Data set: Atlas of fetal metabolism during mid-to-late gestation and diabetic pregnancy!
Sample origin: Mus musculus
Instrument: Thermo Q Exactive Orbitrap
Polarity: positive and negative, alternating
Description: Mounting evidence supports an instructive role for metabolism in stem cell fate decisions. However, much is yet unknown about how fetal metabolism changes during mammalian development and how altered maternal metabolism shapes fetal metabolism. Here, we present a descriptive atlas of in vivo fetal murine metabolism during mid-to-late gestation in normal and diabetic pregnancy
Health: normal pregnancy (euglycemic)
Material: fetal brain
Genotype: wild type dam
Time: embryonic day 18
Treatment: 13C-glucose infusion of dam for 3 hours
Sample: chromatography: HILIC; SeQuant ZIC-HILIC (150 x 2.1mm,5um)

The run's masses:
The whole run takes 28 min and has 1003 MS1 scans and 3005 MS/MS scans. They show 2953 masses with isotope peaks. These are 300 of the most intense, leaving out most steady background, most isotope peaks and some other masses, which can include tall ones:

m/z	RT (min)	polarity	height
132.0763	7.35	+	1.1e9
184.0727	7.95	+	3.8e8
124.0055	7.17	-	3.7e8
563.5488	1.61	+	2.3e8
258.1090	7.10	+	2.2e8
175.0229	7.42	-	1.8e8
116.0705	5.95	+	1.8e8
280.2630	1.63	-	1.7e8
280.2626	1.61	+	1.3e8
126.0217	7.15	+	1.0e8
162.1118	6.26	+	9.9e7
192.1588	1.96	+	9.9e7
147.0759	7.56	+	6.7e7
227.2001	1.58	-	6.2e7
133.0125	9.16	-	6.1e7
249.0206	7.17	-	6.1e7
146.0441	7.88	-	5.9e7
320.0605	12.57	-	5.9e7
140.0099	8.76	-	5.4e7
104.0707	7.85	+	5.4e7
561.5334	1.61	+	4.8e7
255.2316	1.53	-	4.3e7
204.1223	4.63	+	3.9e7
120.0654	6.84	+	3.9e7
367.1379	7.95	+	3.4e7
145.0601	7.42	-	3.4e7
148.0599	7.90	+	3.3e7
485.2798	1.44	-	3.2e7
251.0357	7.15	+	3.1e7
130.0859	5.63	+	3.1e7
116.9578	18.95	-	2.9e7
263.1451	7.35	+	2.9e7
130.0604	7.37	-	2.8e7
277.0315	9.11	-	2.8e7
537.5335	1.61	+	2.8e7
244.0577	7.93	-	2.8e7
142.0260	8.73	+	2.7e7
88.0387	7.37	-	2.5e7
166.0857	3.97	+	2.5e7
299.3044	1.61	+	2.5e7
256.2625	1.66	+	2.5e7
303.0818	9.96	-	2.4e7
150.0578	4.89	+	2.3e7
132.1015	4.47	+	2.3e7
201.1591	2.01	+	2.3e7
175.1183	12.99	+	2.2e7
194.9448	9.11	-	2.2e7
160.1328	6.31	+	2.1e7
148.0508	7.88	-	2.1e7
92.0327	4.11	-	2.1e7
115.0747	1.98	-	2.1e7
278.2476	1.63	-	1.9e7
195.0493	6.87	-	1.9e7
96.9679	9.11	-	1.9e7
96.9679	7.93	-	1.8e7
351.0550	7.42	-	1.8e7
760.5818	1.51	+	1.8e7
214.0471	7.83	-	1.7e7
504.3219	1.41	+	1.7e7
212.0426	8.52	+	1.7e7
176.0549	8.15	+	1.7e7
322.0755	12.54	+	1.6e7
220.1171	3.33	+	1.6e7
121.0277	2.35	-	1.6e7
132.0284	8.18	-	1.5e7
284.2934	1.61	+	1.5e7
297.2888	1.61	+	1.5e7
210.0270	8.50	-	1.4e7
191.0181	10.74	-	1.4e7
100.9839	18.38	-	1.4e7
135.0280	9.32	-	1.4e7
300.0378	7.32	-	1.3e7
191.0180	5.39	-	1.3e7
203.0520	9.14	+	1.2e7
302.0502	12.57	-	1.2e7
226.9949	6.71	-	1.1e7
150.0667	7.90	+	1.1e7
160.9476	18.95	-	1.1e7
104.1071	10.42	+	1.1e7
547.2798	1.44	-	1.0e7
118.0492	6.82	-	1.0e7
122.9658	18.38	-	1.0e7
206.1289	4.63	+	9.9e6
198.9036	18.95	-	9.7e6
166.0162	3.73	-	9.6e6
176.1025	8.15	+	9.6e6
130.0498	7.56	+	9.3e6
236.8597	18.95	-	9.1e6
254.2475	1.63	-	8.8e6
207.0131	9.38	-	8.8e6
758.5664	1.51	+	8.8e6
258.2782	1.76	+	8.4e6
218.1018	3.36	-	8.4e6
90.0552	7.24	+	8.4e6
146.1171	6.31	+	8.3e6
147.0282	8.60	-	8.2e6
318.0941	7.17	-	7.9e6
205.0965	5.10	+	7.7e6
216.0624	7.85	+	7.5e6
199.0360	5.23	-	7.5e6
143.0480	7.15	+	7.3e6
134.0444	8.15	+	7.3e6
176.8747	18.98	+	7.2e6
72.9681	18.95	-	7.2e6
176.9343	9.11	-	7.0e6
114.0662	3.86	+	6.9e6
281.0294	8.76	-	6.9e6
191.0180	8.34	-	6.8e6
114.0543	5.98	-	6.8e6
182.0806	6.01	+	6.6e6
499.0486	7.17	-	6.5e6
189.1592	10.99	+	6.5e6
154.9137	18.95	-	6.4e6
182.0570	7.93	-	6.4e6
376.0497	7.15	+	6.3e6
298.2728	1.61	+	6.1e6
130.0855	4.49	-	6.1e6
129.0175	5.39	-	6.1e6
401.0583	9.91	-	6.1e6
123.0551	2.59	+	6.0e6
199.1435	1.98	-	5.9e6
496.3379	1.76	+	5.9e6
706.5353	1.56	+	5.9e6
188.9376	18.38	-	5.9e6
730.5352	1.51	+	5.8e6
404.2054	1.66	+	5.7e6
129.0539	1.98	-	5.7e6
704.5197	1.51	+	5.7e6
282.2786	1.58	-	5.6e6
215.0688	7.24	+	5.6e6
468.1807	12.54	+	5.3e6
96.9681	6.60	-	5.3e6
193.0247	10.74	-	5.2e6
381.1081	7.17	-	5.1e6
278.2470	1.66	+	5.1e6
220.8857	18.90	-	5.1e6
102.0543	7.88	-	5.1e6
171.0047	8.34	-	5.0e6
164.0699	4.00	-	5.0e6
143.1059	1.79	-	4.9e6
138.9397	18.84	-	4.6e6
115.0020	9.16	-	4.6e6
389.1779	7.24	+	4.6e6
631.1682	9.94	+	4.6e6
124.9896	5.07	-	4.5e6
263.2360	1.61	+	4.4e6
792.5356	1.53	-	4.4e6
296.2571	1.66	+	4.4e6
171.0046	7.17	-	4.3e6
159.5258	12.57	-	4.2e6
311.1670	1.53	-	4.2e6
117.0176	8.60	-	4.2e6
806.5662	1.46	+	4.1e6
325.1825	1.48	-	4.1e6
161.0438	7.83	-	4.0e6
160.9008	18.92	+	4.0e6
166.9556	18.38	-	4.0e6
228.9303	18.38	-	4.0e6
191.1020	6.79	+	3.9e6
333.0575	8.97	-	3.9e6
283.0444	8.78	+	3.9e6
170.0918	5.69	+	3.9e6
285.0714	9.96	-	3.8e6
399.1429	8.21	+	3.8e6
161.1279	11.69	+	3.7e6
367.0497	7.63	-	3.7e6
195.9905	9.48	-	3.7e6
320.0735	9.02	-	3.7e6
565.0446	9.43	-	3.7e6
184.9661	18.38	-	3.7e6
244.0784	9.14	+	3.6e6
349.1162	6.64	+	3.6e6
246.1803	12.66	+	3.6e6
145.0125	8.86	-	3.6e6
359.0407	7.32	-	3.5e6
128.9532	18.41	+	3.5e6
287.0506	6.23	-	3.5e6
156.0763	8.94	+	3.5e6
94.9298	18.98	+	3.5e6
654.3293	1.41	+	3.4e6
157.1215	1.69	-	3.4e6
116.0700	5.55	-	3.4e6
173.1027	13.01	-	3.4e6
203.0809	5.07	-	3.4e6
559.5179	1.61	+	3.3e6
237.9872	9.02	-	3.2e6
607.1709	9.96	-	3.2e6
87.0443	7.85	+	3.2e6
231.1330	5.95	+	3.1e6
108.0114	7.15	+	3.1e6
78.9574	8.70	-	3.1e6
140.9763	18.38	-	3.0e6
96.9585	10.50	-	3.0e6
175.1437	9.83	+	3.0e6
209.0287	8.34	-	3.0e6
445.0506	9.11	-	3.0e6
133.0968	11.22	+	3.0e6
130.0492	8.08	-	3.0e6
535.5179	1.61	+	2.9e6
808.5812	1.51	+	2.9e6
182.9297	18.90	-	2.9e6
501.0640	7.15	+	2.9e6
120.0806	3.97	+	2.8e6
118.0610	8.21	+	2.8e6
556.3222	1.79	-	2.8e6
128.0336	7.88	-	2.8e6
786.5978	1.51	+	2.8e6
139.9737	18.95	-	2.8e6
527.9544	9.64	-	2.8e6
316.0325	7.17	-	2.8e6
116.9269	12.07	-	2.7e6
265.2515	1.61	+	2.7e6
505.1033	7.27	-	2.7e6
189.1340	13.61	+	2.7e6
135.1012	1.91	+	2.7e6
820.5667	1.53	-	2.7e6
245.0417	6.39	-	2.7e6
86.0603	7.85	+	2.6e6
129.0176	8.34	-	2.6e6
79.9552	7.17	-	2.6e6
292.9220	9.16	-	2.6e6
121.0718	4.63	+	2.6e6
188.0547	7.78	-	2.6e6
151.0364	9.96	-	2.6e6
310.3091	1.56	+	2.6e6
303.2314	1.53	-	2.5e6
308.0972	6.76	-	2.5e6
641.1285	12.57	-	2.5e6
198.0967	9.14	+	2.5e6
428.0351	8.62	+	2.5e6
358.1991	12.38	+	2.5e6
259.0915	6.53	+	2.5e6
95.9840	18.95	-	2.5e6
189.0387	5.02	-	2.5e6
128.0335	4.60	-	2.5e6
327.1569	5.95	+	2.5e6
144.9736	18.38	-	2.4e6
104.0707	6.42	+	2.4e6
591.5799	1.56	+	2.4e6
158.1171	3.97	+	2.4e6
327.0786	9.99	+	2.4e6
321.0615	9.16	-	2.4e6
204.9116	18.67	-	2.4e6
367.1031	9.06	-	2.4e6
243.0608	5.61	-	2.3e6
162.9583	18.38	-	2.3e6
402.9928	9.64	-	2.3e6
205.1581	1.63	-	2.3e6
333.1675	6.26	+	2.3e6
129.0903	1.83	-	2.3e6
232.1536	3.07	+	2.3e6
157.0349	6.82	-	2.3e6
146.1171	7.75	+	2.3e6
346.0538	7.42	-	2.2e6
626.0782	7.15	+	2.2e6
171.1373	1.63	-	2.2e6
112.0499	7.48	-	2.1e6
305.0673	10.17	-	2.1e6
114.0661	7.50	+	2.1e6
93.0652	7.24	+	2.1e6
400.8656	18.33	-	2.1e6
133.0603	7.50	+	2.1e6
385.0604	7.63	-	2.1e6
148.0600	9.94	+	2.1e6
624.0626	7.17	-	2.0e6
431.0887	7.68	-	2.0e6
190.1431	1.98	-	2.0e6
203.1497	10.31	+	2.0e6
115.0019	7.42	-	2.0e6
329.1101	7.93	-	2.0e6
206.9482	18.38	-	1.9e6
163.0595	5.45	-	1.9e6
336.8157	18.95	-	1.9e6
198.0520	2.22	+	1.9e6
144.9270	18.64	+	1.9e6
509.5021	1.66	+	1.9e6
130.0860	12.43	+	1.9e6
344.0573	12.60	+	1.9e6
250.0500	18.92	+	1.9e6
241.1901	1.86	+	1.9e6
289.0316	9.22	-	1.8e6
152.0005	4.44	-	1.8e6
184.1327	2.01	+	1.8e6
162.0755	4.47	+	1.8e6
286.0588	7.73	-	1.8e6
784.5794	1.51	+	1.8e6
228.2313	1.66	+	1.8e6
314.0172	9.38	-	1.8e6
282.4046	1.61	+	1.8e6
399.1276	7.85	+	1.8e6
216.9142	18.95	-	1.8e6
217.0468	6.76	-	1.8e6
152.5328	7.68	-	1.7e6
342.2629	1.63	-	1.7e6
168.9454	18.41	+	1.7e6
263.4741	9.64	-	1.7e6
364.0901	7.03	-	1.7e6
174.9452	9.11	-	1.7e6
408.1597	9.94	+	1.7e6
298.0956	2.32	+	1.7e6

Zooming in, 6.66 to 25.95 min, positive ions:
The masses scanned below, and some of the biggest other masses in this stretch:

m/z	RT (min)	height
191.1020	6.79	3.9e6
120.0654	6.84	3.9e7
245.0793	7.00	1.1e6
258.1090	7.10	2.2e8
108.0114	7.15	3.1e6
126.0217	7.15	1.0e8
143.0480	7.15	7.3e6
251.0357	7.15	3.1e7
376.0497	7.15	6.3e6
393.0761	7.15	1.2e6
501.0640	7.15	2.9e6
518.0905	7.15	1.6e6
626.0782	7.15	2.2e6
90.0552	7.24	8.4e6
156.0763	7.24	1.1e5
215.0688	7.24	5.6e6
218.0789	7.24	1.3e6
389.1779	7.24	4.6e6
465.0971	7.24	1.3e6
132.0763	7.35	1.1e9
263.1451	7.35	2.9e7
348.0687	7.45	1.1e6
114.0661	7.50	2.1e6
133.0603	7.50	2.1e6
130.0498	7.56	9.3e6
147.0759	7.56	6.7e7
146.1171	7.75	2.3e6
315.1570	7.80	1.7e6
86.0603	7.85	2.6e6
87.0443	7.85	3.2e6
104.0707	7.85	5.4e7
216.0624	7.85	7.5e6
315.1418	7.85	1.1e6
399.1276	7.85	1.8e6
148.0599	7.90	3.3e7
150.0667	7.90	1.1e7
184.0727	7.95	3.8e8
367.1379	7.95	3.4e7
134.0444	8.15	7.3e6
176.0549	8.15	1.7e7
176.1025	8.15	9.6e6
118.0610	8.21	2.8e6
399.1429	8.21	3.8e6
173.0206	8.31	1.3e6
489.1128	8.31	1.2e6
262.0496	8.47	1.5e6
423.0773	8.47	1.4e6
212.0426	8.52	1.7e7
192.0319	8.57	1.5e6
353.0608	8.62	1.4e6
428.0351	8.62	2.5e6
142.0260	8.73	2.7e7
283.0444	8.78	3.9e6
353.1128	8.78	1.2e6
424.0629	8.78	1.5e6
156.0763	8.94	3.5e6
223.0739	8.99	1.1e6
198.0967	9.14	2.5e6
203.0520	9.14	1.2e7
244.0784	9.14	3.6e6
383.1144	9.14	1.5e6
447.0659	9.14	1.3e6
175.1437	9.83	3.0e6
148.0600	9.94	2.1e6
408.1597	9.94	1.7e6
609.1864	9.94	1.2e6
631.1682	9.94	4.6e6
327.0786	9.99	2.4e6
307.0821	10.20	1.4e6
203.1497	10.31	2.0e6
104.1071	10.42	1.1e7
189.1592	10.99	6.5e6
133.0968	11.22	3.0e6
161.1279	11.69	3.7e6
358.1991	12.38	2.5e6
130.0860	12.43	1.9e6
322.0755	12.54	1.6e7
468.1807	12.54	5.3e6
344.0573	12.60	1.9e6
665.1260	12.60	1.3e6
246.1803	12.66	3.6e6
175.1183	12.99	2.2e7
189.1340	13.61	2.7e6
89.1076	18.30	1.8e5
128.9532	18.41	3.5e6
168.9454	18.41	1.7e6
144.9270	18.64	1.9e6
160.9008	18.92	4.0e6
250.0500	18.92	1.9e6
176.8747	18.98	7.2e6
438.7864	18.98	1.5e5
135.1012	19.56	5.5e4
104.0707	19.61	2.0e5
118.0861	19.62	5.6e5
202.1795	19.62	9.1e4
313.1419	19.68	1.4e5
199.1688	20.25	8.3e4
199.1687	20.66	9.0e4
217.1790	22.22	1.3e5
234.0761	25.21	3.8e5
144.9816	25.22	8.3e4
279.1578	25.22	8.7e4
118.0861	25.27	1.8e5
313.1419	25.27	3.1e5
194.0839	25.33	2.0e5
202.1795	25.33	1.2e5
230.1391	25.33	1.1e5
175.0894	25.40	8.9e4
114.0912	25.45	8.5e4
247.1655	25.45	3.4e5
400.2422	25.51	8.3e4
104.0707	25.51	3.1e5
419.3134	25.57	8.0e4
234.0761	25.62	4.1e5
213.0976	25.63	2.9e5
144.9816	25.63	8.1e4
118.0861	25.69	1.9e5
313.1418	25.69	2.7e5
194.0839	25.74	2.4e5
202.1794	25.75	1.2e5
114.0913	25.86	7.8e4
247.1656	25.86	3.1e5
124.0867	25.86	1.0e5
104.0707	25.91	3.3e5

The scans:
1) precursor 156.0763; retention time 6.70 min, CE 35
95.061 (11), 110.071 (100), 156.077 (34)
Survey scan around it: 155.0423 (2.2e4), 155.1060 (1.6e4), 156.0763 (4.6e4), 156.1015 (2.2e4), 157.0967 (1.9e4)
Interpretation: [M+H]+ of C6H9N3O2: histidine, NC(Cc1c[nH]cn1)C(=O)O.
Peak assignments:
  95.061 C5H7N2+
  110.071 C5H8N3+ histidine immonium
  156.077 C6H10N3O2+ precursor
Ranked candidates for C6H9N3O2 [M+H]+:
  histidine, NC(Cc1c[nH]cn1)C(=O)O 95%
  other 5%

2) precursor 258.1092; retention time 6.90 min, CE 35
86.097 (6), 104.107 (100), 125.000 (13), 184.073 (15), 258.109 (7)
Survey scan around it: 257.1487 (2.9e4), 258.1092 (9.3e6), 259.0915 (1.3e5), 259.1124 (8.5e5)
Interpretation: Glycero-3-phosphocholine, C8H20NO6P, [M+H]+, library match (level 2). SMILES C[N+](C)(C)CCOP(=O)([O-])OCC(O)CO.
Peak assignments:
  86.097 C5H12N+
  104.107 C5H14NO+
  125.000 C2H6O4P+
  184.073 C5H15NO4P+
  258.109 C8H21NO6P+ precursor

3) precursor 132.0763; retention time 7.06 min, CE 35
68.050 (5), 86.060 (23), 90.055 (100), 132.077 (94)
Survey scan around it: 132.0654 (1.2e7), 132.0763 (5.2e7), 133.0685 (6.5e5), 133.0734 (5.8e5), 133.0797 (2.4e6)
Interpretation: [M+H]+ of Creatine (C4H9N3O2); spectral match. CN(CC(=O)O)C(=N)N A positional isomer or stereoisomer could give the same spectrum.
Peak assignments:
  90.055 C3H8NO2+
  132.077 C4H10N3O2+ precursor

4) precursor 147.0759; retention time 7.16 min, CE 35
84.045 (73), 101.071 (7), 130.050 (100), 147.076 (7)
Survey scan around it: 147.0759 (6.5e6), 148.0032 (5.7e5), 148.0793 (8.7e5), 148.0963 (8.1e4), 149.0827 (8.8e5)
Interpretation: [M+H]+ of C5H10N2O3: Glutamine, NC(=O)CCC(N)C(=O)O. Class: Carboxylic acids and derivatives.
Peak assignments:
  84.045 C4H6NO+
  101.071 C4H9N2O+
  130.050 C5H8NO3+
  147.076 C5H11N2O3+ precursor
Ranked candidates for C5H10N2O3 [M+H]+:
  Glutamine, NC(=O)CCC(N)C(=O)O 91%
  other 9%

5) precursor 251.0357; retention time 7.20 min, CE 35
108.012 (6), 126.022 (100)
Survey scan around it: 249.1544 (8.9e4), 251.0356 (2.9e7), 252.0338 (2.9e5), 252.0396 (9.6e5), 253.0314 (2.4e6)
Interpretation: Composition C4H15N2O6S2+; not identified further.
Peak assignments:
  108.012 C2H6NO2S+
  126.022 C2H8NO3S+

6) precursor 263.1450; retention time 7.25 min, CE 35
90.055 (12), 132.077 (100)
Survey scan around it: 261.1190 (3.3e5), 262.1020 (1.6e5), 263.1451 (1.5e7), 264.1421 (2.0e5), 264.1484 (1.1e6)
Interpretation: Appears at about the same time as scan 3, and together they fit one molecule, C4H9N3O2, as [M+H]+ there and [2M+H]+ here. The ion is then C8H19N6O4+.
Peak assignments:
  90.055 C3H8NO2+
  132.077 C4H10N3O2+

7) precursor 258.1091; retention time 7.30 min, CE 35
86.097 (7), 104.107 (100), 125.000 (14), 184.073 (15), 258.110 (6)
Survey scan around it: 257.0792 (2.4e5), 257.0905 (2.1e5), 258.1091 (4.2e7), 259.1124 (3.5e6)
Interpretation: Putatively Glycero-3-phosphocholine (C8H20NO6P, [M+H]+): C[N+](C)(C)CCOP(=O)([O-])OCC(O)CO. Class: Lipids and lipid-like molecules > Glycerophospholipids.
Peak assignments:
  86.097 C5H12N+
  104.107 C5H14NO+
  125.000 C2H6O4P+
  184.073 C5H15NO4P+
  258.110 C8H21NO6P+ precursor

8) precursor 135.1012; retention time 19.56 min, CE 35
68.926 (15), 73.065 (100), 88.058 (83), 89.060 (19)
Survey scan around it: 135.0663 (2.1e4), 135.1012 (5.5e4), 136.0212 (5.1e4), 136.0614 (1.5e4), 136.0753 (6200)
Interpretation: Likely formula C6H14O3 ([M+H]+, ion C6H15O3+).

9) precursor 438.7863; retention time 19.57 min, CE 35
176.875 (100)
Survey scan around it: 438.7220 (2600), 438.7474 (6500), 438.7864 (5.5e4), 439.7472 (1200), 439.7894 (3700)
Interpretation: Likely inorganic or metal-containing ion.

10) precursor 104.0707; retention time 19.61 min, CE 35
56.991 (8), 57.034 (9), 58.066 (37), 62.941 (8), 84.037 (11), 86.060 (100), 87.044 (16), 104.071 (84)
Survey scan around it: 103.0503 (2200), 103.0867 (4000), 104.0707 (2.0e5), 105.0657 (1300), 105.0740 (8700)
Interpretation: Tentatively 3-aminoisobutanoic acid, CC(CN)C(=O)O (C4H9NO2, [M+H]+).
Peak assignments:
  57.034 C3H5O+
  58.066 C3H8N+
  86.060 C4H8NO+
  87.044 C4H7O2+
  104.071 C4H10NO2+ precursor
Ranked candidates for C4H9NO2 [M+H]+:
  3-aminoisobutanoic acid, CC(CN)C(=O)O 61%
  other 39%

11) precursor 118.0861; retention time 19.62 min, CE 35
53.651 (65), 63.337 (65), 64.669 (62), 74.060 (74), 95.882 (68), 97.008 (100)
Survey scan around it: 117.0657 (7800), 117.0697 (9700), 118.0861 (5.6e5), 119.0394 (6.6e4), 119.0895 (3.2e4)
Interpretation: Composition C5H12NO2+; not identified further. Some main peaks are unassigned, so the spectrum may be mixed.

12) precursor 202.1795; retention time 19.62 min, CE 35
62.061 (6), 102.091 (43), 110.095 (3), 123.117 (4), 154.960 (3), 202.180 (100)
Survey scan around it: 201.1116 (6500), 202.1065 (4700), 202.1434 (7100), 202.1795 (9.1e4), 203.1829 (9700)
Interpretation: Tentatively 4-Hydroxy-1-(2-hydroxyethyl)-2,2,6,6-tetramethylpiperidine, CC1(C)CC(O)CC(C)(C)N1CCO (C11H23NO2, [M+H]+).
Peak assignments:
  62.061 C2H8NO+
  102.091 C5H12NO+
  123.117 C9H15+
  202.180 C11H24NO2+ precursor
Ranked candidates for C11H23NO2 [M+H]+:
  4-Hydroxy-1-(2-hydroxyethyl)-2,2,6,6-tetramethylpiperidine, CC1(C)CC(O)CC(C)(C)N1CCO 65%
  other 35%

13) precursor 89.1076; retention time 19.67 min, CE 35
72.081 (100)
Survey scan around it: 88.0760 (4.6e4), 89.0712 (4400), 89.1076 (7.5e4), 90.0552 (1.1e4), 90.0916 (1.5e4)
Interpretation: Likely formula C4H12N2 ([M+H]+, ion C4H13N2+). Class: Organonitrogen compounds.
Peak assignments:
  72.081 C4H10N+
Ranked candidates for C4H12N2 [M+H]+:
  Putrescine, NCCCCN 14%
  1,1-Dimethylethylenediamine, CN(C)CCN 5%
  N'-methylpropane-1,3-diamine, CNCCCN 4%
  N-Ethylethylenediamine, CCNCCN 4%
  other 73%

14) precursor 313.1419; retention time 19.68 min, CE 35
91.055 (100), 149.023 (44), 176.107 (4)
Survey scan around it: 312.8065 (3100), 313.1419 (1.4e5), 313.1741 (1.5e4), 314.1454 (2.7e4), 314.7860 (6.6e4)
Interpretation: [M+H]+ of C19H20O4; probably Benzyl butyl phthalate, CCCCOC(=O)c1ccccc1C(=O)OCc1ccccc1 or a near isomer. Class: Benzene and substituted derivatives.
Peak assignments:
  91.055 C7H7+
  149.023 C8H5O3+

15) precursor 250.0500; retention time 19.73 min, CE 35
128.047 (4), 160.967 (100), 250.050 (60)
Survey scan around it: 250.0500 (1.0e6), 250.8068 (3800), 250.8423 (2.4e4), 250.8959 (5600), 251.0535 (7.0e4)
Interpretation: Likely inorganic or metal-containing ion.

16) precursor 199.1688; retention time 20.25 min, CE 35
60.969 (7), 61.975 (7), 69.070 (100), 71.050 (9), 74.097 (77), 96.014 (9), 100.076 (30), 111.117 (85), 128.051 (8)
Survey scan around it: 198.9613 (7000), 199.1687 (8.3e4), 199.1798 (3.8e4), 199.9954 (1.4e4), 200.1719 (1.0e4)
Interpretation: Composition C12H23O2+; not identified further. This ion alone may not settle the call.
Peak assignments:
  69.070 C5H9+
  71.050 C4H7O+
  111.117 C8H15+

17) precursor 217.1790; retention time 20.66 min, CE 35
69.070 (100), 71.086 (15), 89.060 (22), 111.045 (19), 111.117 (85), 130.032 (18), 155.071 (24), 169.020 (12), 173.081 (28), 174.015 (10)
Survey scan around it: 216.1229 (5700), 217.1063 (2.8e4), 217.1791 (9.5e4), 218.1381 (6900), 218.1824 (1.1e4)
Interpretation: Likely formula C12H24O3 ([M+H]+, ion C12H25O3+).
Peak assignments:
  69.070 C5H9+
  71.086 C5H11+
  111.117 C8H15+
Ranked candidates for C12H24O3 [M+H]+:
  CC(C)C(=O)OCC(C)(C)C(O)C(C)C 32%
  CCCCCC(O)CCOC(=O)C(C)C (in silico) 4%
  Propanoic acid, 2-methyl-, 2-ethyl-3-hydroxyhexyl ester, CCCC(O)C(CC)COC(=O)C(C)C 4%
  (2-ethyl-5-hydroxyhexyl) 2-methylpropanoate, CCC(CCC(C)O)COC(=O)C(C)C 4%
  other 56%

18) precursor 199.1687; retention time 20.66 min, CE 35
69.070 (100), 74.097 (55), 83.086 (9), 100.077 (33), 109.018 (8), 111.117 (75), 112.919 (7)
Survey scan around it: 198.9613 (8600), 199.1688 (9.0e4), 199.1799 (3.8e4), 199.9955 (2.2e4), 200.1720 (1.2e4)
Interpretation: Composition C12H23O2+; not identified further. This ion alone may not settle the call.
Peak assignments:
  69.070 C5H9+
  83.086 C6H11+
  111.117 C8H15+

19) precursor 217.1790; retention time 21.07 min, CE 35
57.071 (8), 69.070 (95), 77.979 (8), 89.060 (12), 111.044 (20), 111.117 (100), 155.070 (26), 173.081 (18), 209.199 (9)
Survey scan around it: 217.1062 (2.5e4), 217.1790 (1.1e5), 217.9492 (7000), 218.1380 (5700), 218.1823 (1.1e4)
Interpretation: Likely formula C12H24O3 ([M+H]+, ion C12H25O3+).
Peak assignments:
  57.071 C4H9+
  69.070 C5H9+
  111.117 C8H15+
Ranked candidates for C12H24O3 [M+H]+:
  CC(C)C(=O)OCC(C)(C)C(O)C(C)C 32%
  CCCCCC(O)CCOC(=O)C(C)C (in silico) 4%
  Propanoic acid, 2-methyl-, 2-ethyl-3-hydroxyhexyl ester, CCCC(O)C(CC)COC(=O)C(C)C 4%
  (2-ethyl-5-hydroxyhexyl) 2-methylpropanoate, CCC(CCC(C)O)COC(=O)C(C)C 4%
  other 56%

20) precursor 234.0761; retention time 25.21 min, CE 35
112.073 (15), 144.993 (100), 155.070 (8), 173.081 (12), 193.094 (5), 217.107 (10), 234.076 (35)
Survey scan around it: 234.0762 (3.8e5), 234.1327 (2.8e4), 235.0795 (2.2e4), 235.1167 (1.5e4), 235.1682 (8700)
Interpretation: Tentatively C[N+](C)(CCO)CCCS(=O)(=O)[O-] (C7H17NO4S, [M+Na]+). Class: Organic sulfonic acids and derivatives.
Peak assignments:
  112.073 C4H11NNaO+
  144.993 C3H6NaO3S+
  234.076 C7H17NNaO4S+ precursor
Ranked candidates for C7H17NO4S [M+Na]+:
  C[N+](C)(CCO)CCCS(=O)(=O)[O-] 58%
  other 42%

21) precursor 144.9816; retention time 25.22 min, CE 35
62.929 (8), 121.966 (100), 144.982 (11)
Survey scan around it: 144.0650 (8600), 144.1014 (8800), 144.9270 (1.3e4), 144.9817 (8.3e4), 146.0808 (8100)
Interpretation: Likely inorganic or metal-containing ion. This scan alone may not settle the call.

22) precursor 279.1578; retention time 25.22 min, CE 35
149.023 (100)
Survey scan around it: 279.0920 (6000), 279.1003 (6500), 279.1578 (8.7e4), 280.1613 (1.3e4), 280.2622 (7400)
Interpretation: Composition C16H23O4+; not identified further. This scan alone may not settle the call.
Peak assignments:
  149.023 C8H5O3+
Ranked candidates for C16H22O4 [M+H]+:
  Dibutyl phthalate, CCCCOC(=O)c1ccccc1C(=O)OCCCC 27%
  Diisobutyl phthalate, CC(C)COC(=O)c1ccccc1C(=O)OCC(C)C 7%
  MEHP, CCCCC(CC)COC(=O)c1ccccc1C(=O)O 3%
  other 63%

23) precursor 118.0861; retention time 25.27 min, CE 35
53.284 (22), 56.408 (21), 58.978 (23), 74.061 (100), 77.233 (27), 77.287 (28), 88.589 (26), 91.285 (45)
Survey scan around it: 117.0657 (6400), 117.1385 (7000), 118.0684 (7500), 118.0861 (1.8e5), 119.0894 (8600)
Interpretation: Composition C5H12NO2+; not identified further. This scan alone may not settle the call. Some main peaks are unassigned, so the spectrum may be mixed.

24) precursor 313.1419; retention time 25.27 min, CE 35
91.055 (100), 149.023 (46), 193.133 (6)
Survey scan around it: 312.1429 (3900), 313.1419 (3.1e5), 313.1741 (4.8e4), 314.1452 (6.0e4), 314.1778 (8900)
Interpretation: [M+H]+ of C19H20O4; probably Benzyl butyl phthalate, CCCCOC(=O)c1ccccc1C(=O)OCc1ccccc1 or a near isomer. Class: Benzene and substituted derivatives.
Peak assignments:
  91.055 C7H7+
  149.023 C8H5O3+

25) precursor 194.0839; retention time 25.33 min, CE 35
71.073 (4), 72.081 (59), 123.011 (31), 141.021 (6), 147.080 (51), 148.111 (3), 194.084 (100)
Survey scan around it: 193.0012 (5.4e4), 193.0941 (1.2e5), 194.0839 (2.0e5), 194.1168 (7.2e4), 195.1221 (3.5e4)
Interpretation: Likely formula C7H17NO4S ([M+H-H2O]+, ion C7H16NO3S+). This scan alone may not settle the call.
Peak assignments:
  72.081 C4H10N+
  123.011 C3H7O3S+
  194.084 C7H16NO3S+ precursor
Ranked candidates for C7H17NO4S [M+H-H2O]+:
  3-[2-hydroxypropyl(methyl)amino]propane-1-sulfonic acid, CC(O)CN(C)CCCS(=O)(=O)O 32%
  other 68%

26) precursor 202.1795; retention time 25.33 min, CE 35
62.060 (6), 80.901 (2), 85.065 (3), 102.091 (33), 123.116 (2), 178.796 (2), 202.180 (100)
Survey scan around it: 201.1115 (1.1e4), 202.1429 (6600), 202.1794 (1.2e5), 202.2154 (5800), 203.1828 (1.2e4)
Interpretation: [M+H]+ of C11H23NO2, probably 4-Hydroxy-1-(2-hydroxyethyl)-2,2,6,6-tetramethylpiperidine, CC1(C)CC(O)CC(C)(C)N1CCO.
Peak assignments:
  62.060 C2H8NO+
  85.065 C5H9O+
  102.091 C5H12NO+
  123.116 C9H15+
  202.180 C11H24NO2+ precursor
Ranked candidates for C11H23NO2 [M+H]+:
  4-Hydroxy-1-(2-hydroxyethyl)-2,2,6,6-tetramethylpiperidine, CC1(C)CC(O)CC(C)(C)N1CCO 78%
  1-(2-hydroxyethyl)-2,2,5,6-tetramethylpiperidin-4-ol, CC1C(O)CC(C)(C)N(CCO)C1C 4%
  1-(2-hydroxyethyl)-2,2,5,5-tetramethylpiperidin-4-ol, CC1(C)CN(CCO)C(C)(C)CC1O 4%
  other 14%

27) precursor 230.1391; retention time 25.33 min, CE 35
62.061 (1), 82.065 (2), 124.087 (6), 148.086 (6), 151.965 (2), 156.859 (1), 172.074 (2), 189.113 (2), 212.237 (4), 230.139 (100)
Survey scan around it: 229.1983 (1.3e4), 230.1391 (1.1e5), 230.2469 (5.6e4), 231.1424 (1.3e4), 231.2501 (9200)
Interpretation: Composition C12H16N5+; not identified further. This scan alone may not settle the call.
Peak assignments:
  82.065 C5H8N+
  124.087 C6H10N3+
  148.086 C8H10N3+
  189.113 C10H13N4+
  230.139 C12H16N5+ precursor

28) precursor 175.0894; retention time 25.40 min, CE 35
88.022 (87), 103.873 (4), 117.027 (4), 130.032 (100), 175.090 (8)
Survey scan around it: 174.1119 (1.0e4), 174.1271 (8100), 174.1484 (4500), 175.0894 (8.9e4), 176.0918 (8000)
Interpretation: Likely formula C7H14N2OS ([M+H]+, ion C7H15N2OS+).
Peak assignments:
  88.022 C3H6NS+
  130.032 C5H8NOS+
  175.090 C7H15N2OS+ precursor

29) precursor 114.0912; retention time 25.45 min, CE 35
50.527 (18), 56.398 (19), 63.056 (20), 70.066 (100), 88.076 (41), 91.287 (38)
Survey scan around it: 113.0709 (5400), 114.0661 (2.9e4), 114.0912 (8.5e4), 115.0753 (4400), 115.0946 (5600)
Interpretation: Composition C6H12NO+; not identified further.
Peak assignments:
  70.066 C4H8N+
  88.076 C4H10NO+
Ranked candidates for C6H11NO [M+H]+:
  2,4,5-trimethyl-2,5-dihydro-1,3-oxazole, CC1=NC(C)OC1C 14%
  other 86%

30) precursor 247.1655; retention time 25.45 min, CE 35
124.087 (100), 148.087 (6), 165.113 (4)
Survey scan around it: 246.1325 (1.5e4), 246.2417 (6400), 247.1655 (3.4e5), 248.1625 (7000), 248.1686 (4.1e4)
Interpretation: Ion formula probably C12H19N6+.
Peak assignments:
  124.087 C6H10N3+
  148.087 C8H10N3+
  165.113 C8H13N4+

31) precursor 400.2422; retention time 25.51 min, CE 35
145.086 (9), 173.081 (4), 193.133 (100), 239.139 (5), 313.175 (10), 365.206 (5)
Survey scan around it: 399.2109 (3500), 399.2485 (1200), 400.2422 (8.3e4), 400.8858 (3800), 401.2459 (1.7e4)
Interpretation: Tentative formulas, best first: C19H34N3O6+ 0.60. Top candidate: [M+H]+ of C19H33N3O6. Assuming C19H34N3O6+: assigned product ions: 365.206 C19H29N2O5+, 313.175 C15H25N2O5+, 239.139 C12H19N2O3+, 193.133 C11H17N2O+, 173.081 C8H13O4+, 145.086 C7H13O3+.

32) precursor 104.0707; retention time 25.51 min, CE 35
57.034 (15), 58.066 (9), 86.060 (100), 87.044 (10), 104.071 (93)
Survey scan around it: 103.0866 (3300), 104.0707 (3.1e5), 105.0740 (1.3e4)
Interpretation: Tentatively 3-aminoisobutanoic acid, CC(CN)C(=O)O (C4H9NO2, [M+H]+).
Peak assignments:
  57.034 C3H5O+
  58.066 C3H8N+
  86.060 C4H8NO+
  87.044 C4H7O2+
  104.071 C4H10NO2+ precursor
Ranked candidates for C4H9NO2 [M+H]+:
  3-aminoisobutanoic acid, CC(CN)C(=O)O 62%
  other 38%

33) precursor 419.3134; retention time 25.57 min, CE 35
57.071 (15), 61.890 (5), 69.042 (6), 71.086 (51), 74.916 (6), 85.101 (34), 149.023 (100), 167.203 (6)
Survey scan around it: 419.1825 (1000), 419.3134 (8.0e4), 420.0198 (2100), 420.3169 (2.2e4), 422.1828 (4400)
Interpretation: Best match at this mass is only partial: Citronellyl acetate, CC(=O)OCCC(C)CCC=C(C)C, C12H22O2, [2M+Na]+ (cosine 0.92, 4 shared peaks). Tentative formulas, best first: C26H43O4+ 0.89. Assuming C26H43O4+: assigned ions: 149.023 C8H5O3+, 85.101 C6H13+, 71.086 C5H11+, 57.071 C4H9+.

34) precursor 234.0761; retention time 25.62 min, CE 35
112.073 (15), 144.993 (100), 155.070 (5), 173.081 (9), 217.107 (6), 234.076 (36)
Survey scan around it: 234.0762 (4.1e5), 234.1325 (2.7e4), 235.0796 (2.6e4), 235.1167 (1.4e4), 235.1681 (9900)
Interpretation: Tentatively C[N+](C)(CCO)CCCS(=O)(=O)[O-] (C7H17NO4S, [M+Na]+).
Peak assignments:
  112.073 C4H11NNaO+
  144.993 C3H6NaO3S+
  234.076 C7H17NNaO4S+ precursor
Ranked candidates for C7H17NO4S [M+Na]+:
  C[N+](C)(CCO)CCCS(=O)(=O)[O-] 59%
  other 41%

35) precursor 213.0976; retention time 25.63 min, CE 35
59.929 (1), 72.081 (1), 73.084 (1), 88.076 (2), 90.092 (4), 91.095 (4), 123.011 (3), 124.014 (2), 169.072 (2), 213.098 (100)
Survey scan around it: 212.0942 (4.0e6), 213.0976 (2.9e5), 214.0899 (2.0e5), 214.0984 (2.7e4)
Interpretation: Composition C7H18NO4S+; not identified further. The selected precursor is its M+1 isotope peak.

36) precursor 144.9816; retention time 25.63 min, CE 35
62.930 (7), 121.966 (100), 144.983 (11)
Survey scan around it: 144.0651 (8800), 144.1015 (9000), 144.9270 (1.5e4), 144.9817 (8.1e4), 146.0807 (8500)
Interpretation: Likely inorganic or metal-containing ion. This scan alone may not settle the call.

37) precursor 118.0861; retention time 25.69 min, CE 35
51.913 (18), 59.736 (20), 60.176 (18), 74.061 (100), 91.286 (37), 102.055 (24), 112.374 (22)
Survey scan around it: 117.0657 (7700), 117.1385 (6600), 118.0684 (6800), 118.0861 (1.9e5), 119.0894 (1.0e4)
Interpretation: Composition C5H12NO2+; not identified further.
Peak assignments:
  74.061 C3H8NO+
  102.055 C4H8NO2+

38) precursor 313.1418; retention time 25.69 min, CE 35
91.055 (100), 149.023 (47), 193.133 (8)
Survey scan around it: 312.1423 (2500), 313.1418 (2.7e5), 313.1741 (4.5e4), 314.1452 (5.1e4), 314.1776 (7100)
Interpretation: [M+H]+ of C19H20O4; probably Benzyl butyl phthalate, CCCCOC(=O)c1ccccc1C(=O)OCc1ccccc1 or a near isomer. Class: Benzene and substituted derivatives.
Peak assignments:
  91.055 C7H7+
  149.023 C8H5O3+

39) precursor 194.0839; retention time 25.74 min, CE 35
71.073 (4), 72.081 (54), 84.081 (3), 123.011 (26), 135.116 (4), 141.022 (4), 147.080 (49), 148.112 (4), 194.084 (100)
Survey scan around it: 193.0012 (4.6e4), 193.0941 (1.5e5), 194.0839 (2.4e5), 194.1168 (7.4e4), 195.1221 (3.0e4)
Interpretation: Likely formula C7H17NO4S ([M+H-H2O]+, ion C7H16NO3S+). This scan alone may not settle the call.
Peak assignments:
  72.081 C4H10N+
  84.081 C5H10N+
  123.011 C3H7O3S+
  194.084 C7H16NO3S+ precursor
Ranked candidates for C7H17NO4S [M+H-H2O]+:
  3-[2-hydroxypropyl(methyl)amino]propane-1-sulfonic acid, CC(O)CN(C)CCCS(=O)(=O)O 32%
  other 68%

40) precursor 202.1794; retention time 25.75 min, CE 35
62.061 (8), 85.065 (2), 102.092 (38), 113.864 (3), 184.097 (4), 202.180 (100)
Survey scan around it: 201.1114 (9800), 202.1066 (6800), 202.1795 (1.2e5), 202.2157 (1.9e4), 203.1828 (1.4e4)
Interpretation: Tentatively 4-Hydroxy-1-(2-hydroxyethyl)-2,2,6,6-tetramethylpiperidine, CC1(C)CC(O)CC(C)(C)N1CCO (C11H23NO2, [M+H]+).
Peak assignments:
  62.061 C2H8NO+
  85.065 C5H9O+
  102.092 C5H12NO+
  202.180 C11H24NO2+ precursor
Ranked candidates for C11H23NO2 [M+H]+:
  4-Hydroxy-1-(2-hydroxyethyl)-2,2,6,6-tetramethylpiperidine, CC1(C)CC(O)CC(C)(C)N1CCO 65%
  other 35%

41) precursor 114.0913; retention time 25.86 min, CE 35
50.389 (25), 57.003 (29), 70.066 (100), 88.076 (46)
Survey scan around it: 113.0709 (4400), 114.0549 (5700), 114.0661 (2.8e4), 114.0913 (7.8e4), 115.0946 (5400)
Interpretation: Composition C6H12NO+; not identified further.
Peak assignments:
  70.066 C4H8N+
  88.076 C4H10NO+
Ranked candidates for C6H11NO [M+H]+:
  2,4,5-trimethyl-2,5-dihydro-1,3-oxazole, CC1=NC(C)OC1C 16%
  other 84%

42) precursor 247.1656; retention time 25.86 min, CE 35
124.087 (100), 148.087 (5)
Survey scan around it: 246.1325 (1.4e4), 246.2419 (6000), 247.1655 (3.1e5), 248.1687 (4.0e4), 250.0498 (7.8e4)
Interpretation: Ion formula probably C12H19N6+.
Peak assignments:
  124.087 C6H10N3+
  148.087 C8H10N3+

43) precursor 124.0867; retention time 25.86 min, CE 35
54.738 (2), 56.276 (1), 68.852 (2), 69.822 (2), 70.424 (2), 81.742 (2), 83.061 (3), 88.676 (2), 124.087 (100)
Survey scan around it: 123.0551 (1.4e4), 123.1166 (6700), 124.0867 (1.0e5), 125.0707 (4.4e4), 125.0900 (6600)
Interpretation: Composition C6H10N3+; not identified further. This scan alone may not settle the call.

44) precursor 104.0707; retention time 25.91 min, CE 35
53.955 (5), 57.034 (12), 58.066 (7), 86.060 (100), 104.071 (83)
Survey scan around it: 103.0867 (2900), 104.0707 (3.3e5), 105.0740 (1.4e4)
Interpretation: Tentatively 3-aminoisobutanoic acid, CC(CN)C(=O)O (C4H9NO2, [M+H]+).
Peak assignments:
  57.034 C3H5O+
  58.066 C3H8N+
  86.060 C4H8NO+
  104.071 C4H10NO2+ precursor
Ranked candidates for C4H9NO2 [M+H]+:
  3-aminoisobutanoic acid, CC(CN)C(=O)O 62%
  other 38%

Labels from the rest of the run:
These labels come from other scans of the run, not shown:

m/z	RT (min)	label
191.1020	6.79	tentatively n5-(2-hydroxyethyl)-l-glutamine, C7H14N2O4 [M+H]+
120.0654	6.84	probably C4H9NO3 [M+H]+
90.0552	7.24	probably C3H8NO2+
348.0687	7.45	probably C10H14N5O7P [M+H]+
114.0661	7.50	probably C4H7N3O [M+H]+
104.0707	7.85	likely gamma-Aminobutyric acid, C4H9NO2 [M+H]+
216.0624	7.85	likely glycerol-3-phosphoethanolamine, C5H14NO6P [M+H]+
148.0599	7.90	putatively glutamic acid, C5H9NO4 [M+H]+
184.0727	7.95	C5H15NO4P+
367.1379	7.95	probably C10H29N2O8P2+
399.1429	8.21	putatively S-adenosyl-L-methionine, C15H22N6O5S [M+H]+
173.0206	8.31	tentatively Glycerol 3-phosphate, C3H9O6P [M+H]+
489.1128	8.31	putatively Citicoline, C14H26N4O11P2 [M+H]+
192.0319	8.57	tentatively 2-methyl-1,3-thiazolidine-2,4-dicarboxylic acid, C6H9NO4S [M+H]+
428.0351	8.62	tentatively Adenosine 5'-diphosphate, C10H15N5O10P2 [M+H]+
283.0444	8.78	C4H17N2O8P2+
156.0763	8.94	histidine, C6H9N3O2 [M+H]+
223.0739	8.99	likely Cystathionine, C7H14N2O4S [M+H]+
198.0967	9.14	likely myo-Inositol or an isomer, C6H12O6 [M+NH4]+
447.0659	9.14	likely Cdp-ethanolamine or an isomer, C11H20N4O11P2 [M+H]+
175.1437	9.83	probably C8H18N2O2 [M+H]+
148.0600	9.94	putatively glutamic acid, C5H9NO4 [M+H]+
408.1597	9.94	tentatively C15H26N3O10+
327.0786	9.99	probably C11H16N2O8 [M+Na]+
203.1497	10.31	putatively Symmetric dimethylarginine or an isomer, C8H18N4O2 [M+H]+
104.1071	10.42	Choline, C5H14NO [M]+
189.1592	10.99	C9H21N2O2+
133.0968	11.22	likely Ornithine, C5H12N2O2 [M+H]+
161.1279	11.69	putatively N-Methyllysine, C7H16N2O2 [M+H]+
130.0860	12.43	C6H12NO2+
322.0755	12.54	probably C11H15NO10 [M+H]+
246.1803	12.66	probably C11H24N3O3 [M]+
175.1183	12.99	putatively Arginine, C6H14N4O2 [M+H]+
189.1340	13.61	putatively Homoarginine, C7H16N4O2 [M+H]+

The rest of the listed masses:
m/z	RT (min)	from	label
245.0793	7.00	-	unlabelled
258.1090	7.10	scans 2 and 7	putatively Glycero-3-phosphocholine, C8H20NO6P [M+H]+
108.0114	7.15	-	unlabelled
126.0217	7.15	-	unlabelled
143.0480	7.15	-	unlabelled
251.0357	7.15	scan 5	C4H15N2O6S2+
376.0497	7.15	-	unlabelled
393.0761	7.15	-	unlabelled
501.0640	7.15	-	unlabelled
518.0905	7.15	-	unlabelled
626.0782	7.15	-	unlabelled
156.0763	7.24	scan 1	histidine, C6H9N3O2 [M+H]+
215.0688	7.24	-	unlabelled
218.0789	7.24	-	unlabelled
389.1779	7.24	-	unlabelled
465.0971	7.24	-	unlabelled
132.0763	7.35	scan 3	putatively Creatine, C4H9N3O2 [M+H]+
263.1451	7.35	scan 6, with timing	probably [2M+H]+ of the molecule that gives 132.0763 (putatively Creatine)
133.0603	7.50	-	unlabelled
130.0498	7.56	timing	probably [M+H-NH3]+ of the molecule that gives 147.0759 (Glutamine)
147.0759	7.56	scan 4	Glutamine, C5H10N2O3 [M+H]+
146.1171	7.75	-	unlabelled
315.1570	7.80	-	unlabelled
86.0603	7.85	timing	probably [M+H-H2O]+ of the molecule that gives 104.0707 (likely gamma-Aminobutyric acid)
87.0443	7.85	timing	probably [M+H-NH3]+ of the molecule that gives 104.0707 (likely gamma-Aminobutyric acid)
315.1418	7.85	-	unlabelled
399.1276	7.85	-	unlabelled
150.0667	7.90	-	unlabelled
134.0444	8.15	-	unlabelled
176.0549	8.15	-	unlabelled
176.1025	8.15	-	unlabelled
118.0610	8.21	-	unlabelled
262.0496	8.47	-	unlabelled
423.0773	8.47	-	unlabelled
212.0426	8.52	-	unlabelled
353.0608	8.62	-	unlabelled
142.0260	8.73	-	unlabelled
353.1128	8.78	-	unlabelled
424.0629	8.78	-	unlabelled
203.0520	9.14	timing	probably [M+Na]+ of the molecule that gives 198.0967 (likely myo-Inositol or an isomer)
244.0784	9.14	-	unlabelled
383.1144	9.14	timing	probably [2M+Na]+ of the molecule that gives 198.0967 (likely myo-Inositol or an isomer)
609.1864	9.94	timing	probably [2M+H]+ of the molecule that gives 327.0786 (C11H16N2O8)
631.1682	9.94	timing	probably [2M+Na]+ of the molecule that gives 327.0786 (C11H16N2O8)
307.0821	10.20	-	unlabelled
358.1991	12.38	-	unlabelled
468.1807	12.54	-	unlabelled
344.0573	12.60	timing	probably [M+Na]+ of the molecule that gives 322.0755 (C11H15NO10)
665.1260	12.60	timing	probably [2M+Na]+ of the molecule that gives 322.0755 (C11H15NO10)
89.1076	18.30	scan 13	probably C4H12N2 [M+H]+
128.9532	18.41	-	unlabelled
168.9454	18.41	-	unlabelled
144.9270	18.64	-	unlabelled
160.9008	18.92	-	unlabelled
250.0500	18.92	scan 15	probably an inorganic or metal-containing ion
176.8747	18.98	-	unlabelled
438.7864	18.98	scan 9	probably an inorganic or metal-containing ion
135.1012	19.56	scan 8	probably C6H14O3 [M+H]+
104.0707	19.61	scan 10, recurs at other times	tentatively 3-aminoisobutanoic acid, C4H9NO2 [M+H]+ (perhaps background, or a peak's tail)
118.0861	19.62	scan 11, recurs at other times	probably C5H12NO2+ (the spectrum may be mixed) (perhaps background, or a peak's tail)
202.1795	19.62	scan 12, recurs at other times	tentatively 4-Hydroxy-1-(2-hydroxyethyl)-2,2,6,6-tetramethylpiperidine, C11H23NO2 [M+H]+, usually a lab contaminant (perhaps background, or a peak's tail)
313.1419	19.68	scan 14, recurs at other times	likely Benzyl butyl phthalate or an isomer, C19H20O4 [M+H]+, usually a lab contaminant (perhaps background, or a peak's tail)
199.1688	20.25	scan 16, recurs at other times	probably C12H23O2+ (perhaps background, or a peak's tail)
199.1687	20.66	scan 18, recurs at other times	probably C12H23O2+ (perhaps background, or a peak's tail)
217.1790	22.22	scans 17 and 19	probably C12H24O3 [M+H]+
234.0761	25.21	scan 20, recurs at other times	tentatively C[N+](C)(CCO)CCCS(=O)(=O)[O-], C7H17NO4S [M+Na]+, usually a lab contaminant (perhaps background, or a peak's tail)
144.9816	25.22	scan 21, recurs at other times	probably an inorganic or metal-containing ion (perhaps background, or a peak's tail)
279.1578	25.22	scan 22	probably C16H23O4+
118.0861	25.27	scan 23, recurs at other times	probably C5H12NO2+ (the spectrum may be mixed) (perhaps background, or a peak's tail)
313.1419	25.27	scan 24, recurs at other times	likely Benzyl butyl phthalate or an isomer, C19H20O4 [M+H]+, usually a lab contaminant (perhaps background, or a peak's tail)
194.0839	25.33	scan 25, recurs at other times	probably C7H17NO4S [M+H-H2O]+ (perhaps background, or a peak's tail)
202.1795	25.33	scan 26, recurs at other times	likely 4-Hydroxy-1-(2-hydroxyethyl)-2,2,6,6-tetramethylpiperidine, C11H23NO2 [M+H]+, usually a lab contaminant (perhaps background, or a peak's tail)
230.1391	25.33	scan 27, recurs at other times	probably C12H16N5+ (perhaps background, or a peak's tail)
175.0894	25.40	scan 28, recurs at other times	probably C7H14N2OS [M+H]+ (perhaps background, or a peak's tail)
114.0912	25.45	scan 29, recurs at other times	C6H12NO+ (perhaps background, or a peak's tail)
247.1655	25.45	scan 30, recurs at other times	tentatively C12H19N6+ (perhaps background, or a peak's tail)
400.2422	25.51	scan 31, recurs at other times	unlabelled (perhaps background, or a peak's tail)
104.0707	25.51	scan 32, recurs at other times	tentatively 3-aminoisobutanoic acid, C4H9NO2 [M+H]+ (perhaps background, or a peak's tail)
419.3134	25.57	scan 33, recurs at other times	unlabelled (perhaps background, or a peak's tail)
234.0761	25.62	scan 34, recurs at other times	tentatively C[N+](C)(CCO)CCCS(=O)(=O)[O-], C7H17NO4S [M+Na]+, usually a lab contaminant (perhaps background, or a peak's tail)
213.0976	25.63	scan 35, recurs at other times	perhaps an isotope peak of C7H18NO4S+ (perhaps background, or a peak's tail)
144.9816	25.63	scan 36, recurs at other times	probably an inorganic or metal-containing ion (perhaps background, or a peak's tail)
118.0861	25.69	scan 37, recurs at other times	C5H12NO2+ (perhaps background, or a peak's tail)
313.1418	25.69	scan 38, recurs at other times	likely Benzyl butyl phthalate or an isomer, C19H20O4 [M+H]+, usually a lab contaminant (perhaps background, or a peak's tail)
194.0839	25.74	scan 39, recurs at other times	probably C7H17NO4S [M+H-H2O]+ (perhaps background, or a peak's tail)
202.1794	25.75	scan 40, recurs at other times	tentatively 4-Hydroxy-1-(2-hydroxyethyl)-2,2,6,6-tetramethylpiperidine, C11H23NO2 [M+H]+, usually a lab contaminant (perhaps background, or a peak's tail)
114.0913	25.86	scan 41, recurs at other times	C6H12NO+ (perhaps background, or a peak's tail)
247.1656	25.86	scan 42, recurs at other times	tentatively C12H19N6+ (perhaps background, or a peak's tail)
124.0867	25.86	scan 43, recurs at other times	probably C6H10N3+ (perhaps background, or a peak's tail)
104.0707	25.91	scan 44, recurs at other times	tentatively 3-aminoisobutanoic acid, C4H9NO2 [M+H]+ (perhaps background, or a peak's tail)

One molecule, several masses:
- At 7.35 min, 2 masses probably come from one molecule, putatively Creatine (C4H9N3O2): 132.0763 [M+H]+ and 263.1451 [2M+H]+.
- At 7.56 min, 2 masses probably come from one molecule, Glutamine (C5H10N2O3): 147.0759 [M+H]+ and 130.0498 [M+H-NH3]+.
- At 7.85 min, 3 masses probably come from one molecule, likely gamma-Aminobutyric acid (C4H9NO2): 104.0707 [M+H]+, 86.0603 [M+H-H2O]+ and 87.0443 [M+H-NH3]+.
- At 9.14 min, 3 masses probably come from one molecule, likely myo-Inositol or an isomer (C6H12O6): 198.0967 [M+NH4]+, 203.0520 [M+Na]+ and 383.1144 [2M+Na]+.
- At 9.99 min, 3 masses probably come from one molecule, C11H16N2O8: 327.0786 [M+Na]+, 609.1864 [2M+H]+ and 631.1682 [2M+Na]+.
- At 12.54 min, 3 masses probably come from one molecule, C11H15NO10: 322.0755 [M+H]+, 344.0573 [M+Na]+ and 665.1260 [2M+Na]+.